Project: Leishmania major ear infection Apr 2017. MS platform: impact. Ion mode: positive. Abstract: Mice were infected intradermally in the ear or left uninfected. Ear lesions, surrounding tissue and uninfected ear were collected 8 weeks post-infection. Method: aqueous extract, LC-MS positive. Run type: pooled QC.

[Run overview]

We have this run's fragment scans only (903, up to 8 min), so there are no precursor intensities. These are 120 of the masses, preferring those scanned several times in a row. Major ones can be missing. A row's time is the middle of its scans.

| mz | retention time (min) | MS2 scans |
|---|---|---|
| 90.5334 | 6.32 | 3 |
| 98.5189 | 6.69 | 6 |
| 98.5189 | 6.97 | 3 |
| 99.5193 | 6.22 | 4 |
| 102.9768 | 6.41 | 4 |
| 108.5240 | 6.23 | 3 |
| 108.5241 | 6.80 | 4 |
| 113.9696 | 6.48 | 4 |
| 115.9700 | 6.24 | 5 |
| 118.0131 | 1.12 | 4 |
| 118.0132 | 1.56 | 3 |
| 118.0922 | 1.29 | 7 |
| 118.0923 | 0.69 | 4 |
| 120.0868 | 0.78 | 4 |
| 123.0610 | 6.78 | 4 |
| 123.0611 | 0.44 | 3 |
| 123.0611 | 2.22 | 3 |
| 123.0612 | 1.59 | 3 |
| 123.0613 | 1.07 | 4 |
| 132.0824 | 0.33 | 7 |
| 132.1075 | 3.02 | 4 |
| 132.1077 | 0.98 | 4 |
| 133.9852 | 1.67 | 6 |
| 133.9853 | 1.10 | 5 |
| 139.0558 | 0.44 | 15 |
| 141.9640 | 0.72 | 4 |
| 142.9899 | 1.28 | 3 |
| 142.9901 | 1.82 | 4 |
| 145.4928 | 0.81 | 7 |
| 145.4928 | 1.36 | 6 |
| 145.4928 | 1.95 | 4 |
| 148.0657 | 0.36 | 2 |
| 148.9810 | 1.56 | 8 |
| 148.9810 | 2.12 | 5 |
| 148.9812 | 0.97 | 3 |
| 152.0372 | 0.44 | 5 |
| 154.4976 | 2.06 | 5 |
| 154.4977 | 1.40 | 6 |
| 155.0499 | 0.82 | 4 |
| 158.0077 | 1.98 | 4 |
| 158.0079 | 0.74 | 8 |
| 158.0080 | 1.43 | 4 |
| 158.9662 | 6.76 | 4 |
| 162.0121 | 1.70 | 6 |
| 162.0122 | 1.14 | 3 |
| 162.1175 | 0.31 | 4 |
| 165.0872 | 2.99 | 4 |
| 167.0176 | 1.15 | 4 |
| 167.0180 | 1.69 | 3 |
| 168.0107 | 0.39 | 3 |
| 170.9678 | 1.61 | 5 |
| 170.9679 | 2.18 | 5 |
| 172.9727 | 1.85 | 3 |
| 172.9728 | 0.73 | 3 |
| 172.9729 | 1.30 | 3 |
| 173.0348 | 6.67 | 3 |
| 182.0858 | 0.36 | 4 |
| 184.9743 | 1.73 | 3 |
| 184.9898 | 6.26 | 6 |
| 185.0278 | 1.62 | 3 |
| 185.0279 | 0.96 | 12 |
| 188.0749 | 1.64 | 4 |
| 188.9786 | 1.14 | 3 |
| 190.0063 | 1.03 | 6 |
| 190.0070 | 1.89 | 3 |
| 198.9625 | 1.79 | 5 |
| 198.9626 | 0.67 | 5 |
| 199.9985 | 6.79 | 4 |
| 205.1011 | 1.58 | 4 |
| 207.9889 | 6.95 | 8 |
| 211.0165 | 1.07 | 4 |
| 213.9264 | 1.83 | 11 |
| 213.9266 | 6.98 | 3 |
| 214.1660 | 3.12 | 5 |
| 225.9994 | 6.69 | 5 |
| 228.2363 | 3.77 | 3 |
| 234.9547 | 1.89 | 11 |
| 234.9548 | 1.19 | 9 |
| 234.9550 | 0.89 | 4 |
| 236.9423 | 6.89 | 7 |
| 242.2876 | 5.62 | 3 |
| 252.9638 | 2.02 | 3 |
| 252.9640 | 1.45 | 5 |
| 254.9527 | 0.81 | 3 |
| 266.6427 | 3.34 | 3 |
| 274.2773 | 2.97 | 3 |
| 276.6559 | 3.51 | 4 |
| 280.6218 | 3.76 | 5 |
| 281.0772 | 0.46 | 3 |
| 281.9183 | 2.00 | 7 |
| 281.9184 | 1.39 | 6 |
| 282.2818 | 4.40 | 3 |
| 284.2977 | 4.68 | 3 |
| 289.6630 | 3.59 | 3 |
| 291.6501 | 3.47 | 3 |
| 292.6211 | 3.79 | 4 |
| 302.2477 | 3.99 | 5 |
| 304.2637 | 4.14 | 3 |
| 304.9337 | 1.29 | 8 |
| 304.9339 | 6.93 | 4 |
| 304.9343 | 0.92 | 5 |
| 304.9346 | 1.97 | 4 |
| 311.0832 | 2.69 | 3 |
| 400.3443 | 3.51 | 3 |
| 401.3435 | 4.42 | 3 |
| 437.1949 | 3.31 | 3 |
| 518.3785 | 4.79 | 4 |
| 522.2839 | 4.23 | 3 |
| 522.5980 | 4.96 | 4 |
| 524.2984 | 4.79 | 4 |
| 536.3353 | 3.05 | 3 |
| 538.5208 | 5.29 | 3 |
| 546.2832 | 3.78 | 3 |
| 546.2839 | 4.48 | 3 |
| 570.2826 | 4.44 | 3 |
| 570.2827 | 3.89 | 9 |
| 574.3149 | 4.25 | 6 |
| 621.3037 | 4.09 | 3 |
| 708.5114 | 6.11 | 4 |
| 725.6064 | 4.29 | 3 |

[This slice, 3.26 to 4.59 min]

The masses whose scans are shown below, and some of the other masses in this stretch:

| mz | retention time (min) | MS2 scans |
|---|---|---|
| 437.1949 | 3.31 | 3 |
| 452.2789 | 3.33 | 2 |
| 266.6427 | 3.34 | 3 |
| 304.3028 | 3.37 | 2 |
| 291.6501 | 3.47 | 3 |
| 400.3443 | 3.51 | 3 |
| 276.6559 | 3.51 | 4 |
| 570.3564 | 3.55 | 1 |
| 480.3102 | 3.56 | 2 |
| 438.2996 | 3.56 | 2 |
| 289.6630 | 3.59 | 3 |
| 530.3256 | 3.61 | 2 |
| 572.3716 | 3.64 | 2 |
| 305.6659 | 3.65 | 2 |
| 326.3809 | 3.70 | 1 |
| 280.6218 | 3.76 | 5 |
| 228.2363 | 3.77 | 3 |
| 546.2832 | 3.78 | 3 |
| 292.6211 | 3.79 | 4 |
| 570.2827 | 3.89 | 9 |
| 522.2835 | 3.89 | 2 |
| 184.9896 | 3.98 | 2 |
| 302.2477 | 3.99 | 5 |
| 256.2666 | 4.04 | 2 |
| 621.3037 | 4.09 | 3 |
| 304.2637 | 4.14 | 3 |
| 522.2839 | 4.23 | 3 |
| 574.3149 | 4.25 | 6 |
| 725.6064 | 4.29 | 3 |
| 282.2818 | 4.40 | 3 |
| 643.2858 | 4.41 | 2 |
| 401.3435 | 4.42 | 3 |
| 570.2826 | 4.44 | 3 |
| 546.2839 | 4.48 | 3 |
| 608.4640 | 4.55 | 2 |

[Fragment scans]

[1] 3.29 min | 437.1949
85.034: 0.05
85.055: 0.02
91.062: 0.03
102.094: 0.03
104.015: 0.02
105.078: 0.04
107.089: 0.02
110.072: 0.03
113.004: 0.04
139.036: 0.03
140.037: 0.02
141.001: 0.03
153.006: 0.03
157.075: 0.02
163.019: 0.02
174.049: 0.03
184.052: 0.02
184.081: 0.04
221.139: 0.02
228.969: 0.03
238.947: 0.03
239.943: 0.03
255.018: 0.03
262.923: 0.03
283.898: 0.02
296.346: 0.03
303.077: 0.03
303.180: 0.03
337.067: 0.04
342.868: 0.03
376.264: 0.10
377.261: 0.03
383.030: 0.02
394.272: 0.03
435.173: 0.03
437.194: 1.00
Tentative composition C24H30NaO6+. Another ion of the same compound would help confirm this.

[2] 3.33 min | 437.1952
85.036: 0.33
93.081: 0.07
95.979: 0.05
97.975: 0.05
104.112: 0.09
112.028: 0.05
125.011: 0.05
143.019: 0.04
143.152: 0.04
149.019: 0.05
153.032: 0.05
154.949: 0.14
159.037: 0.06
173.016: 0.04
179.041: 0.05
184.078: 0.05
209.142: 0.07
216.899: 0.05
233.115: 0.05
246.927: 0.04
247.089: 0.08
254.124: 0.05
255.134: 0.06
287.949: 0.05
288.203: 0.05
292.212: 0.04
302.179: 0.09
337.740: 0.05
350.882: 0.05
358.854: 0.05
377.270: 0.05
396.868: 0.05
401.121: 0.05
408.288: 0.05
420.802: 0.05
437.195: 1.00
Tentative composition C24H30NaO6+. Another ion of the same compound would help confirm this.

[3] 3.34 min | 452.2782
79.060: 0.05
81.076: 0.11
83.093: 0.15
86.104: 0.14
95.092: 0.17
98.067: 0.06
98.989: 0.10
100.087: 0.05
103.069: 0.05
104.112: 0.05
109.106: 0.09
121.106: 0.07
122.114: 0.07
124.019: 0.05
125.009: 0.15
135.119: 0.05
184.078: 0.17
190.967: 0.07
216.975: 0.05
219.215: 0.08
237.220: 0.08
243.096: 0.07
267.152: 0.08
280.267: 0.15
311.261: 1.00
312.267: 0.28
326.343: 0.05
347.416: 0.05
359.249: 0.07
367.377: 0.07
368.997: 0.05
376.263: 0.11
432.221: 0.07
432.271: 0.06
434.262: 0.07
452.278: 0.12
Tentative composition C21H43NO7P+. (p = 0.83). Class: Glycerophospholipids.
Peak assignments:
- 452.278: precursor
- 376.263: C19H39NO4P+ (C2H4O3 lost)
- 311.261: C19H35O3+
- 280.267: C18H34NO+
- 184.078: C12H10NO+

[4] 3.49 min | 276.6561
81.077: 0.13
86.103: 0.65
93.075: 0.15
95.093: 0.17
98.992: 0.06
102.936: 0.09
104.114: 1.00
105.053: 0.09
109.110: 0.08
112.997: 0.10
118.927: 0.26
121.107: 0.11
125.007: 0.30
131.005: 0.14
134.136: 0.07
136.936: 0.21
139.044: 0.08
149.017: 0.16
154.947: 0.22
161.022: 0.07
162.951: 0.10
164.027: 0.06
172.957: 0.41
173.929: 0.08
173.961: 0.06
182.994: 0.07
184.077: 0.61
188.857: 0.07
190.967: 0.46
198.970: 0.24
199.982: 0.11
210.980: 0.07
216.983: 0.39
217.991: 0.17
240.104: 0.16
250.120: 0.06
Likely inorganic or metal-containing ion. A better scan would help confirm this. (p = 0.78)

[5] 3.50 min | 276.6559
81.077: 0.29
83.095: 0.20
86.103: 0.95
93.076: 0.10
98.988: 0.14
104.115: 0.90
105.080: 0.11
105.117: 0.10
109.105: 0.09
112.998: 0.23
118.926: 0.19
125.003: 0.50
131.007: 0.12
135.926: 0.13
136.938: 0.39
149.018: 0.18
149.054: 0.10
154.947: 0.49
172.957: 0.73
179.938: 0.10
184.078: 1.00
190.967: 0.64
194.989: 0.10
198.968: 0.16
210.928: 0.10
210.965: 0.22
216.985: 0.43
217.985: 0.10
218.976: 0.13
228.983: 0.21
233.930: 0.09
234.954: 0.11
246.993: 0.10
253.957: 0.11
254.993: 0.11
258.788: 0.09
Likely inorganic or metal-containing ion. A better scan would help confirm this. (p = 0.78)

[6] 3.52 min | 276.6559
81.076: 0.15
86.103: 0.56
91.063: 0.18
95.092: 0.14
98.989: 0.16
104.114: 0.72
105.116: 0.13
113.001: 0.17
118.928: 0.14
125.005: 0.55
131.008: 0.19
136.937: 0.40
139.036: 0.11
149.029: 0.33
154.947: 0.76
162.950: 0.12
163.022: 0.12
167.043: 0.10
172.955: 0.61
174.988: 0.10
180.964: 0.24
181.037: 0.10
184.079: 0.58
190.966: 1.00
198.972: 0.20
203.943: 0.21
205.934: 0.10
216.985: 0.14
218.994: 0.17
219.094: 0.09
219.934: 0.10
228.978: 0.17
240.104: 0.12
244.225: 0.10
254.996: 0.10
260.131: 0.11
Likely inorganic or metal-containing ion. (p = 0.80)

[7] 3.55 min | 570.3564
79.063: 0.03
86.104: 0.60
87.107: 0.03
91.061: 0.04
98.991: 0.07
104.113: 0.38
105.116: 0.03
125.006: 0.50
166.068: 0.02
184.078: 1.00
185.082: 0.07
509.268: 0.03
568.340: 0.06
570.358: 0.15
Likely formula C30H52NO7P ([M+H]+, ion C30H53NO7P+). Some main peaks are unassigned, so the spectrum may be mixed.

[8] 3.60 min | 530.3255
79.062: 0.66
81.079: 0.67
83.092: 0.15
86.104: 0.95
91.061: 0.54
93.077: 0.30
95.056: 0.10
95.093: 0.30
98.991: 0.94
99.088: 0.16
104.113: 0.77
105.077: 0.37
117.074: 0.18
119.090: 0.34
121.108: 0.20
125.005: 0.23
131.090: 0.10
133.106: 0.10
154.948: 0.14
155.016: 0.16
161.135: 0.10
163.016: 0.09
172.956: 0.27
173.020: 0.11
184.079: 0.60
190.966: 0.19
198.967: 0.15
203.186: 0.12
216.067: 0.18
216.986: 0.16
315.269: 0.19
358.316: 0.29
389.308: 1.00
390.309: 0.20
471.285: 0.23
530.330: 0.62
Ion formula C27H49NO7P+; adduct and structure open. A better scan would help confirm this.

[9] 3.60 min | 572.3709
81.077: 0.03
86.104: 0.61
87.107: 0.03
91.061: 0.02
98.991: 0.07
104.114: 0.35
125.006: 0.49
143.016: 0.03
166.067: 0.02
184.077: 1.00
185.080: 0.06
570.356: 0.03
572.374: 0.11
Likely formula C30H54NO7P ([M+H]+, ion C30H55NO7P+). Some main peaks are unassigned, so the spectrum may be mixed.

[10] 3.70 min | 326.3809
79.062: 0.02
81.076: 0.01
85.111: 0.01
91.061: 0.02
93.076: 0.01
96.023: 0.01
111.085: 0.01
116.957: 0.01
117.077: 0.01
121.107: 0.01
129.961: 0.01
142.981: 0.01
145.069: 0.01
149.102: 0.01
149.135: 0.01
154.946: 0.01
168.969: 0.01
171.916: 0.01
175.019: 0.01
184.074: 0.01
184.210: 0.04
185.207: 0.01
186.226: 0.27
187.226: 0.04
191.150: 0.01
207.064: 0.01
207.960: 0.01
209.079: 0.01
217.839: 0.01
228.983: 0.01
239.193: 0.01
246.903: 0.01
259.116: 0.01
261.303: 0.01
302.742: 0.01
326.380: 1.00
Ion formula C22H48N+; adduct and structure open. A better scan would help confirm this.

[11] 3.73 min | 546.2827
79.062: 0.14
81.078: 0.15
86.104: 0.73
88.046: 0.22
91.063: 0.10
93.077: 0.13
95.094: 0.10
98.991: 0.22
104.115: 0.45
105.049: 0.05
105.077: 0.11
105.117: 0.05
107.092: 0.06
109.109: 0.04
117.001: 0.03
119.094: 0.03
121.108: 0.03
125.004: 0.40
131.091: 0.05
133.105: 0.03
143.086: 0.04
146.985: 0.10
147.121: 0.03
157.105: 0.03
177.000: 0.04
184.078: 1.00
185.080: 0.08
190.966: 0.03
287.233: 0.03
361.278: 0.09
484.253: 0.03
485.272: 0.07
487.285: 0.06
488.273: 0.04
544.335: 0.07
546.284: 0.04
Tentatively the lipid LPS 20:4 (C26H44NO9P, [M+H]+).

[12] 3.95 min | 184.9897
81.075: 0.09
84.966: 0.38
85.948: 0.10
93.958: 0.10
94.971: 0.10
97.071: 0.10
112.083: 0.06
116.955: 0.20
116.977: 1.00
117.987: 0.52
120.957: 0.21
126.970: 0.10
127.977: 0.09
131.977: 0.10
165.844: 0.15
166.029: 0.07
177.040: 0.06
Likely inorganic or metal-containing ion. A better scan would help confirm this. (p = 0.77)

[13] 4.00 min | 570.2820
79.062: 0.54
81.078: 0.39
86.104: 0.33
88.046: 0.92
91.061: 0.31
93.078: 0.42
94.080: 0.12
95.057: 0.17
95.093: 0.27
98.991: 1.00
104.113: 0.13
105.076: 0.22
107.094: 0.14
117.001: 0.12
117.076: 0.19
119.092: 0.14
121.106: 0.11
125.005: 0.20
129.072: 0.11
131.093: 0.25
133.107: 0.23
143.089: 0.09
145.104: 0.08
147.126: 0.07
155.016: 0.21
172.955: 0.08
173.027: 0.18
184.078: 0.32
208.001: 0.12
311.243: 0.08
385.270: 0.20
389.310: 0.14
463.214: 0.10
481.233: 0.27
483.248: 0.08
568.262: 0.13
No confident formula. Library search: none.

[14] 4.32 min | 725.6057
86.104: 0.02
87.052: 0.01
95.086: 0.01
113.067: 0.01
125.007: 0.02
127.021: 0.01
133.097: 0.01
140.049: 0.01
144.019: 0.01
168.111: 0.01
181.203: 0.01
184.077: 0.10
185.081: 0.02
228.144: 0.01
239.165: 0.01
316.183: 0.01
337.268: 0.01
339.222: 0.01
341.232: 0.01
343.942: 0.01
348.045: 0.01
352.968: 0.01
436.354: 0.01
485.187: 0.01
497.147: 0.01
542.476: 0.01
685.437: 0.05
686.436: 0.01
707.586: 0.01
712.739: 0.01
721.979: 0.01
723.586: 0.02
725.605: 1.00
No confident formula. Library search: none.

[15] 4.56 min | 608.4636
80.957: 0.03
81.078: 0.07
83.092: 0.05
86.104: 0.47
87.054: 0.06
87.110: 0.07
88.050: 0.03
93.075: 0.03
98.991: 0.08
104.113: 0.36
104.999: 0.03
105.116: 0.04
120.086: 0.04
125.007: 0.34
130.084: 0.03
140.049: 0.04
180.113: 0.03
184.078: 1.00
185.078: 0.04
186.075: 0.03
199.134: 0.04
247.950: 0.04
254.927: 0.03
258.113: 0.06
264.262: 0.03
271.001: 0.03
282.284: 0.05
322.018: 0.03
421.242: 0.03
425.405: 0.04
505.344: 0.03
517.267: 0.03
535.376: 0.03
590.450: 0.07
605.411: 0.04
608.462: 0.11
Likely formula C32H66NO7P ([M+H]+, ion C32H67NO7P+). Some main peaks are unassigned, so the spectrum may be mixed.

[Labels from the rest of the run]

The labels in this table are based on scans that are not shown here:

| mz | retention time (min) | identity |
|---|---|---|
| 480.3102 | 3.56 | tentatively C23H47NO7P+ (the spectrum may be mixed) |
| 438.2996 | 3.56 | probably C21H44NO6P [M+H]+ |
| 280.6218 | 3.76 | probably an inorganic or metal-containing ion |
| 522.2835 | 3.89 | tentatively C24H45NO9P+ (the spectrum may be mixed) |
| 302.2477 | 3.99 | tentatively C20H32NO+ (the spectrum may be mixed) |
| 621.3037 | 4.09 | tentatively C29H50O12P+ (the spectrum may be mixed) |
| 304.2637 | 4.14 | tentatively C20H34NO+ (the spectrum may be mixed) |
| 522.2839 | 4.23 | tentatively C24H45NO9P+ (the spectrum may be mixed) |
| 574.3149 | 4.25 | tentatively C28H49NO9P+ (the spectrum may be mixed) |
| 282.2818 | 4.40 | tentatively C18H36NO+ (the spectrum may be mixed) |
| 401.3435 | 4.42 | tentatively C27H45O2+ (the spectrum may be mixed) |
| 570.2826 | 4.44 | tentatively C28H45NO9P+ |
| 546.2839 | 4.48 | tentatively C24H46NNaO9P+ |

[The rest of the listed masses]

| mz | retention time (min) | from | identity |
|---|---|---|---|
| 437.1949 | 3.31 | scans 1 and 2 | tentatively C24H30NaO6+ |
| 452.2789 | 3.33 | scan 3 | tentatively C21H43NO7P+ |
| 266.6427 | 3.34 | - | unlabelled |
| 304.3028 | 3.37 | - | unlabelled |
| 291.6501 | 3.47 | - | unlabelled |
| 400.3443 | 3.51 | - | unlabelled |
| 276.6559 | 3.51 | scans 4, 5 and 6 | probably an inorganic or metal-containing ion |
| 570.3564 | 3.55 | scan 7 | probably C30H52NO7P [M+H]+ (the spectrum may be mixed) |
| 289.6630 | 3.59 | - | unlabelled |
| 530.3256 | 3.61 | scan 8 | probably C27H49NO7P+ |
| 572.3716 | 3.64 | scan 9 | probably C30H54NO7P [M+H]+ (the spectrum may be mixed) |
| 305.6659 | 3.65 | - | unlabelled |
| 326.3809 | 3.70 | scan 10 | probably C22H48N+ |
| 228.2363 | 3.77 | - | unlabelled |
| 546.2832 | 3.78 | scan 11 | tentatively LPS 20:4, C26H44NO9P [M+H]+ |
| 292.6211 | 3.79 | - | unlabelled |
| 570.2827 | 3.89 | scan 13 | unlabelled |
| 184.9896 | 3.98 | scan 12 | probably an inorganic or metal-containing ion |
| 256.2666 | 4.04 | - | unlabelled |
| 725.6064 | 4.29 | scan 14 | unlabelled |
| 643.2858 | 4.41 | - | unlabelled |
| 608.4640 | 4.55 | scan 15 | probably C32H66NO7P [M+H]+ (the spectrum may be mixed) |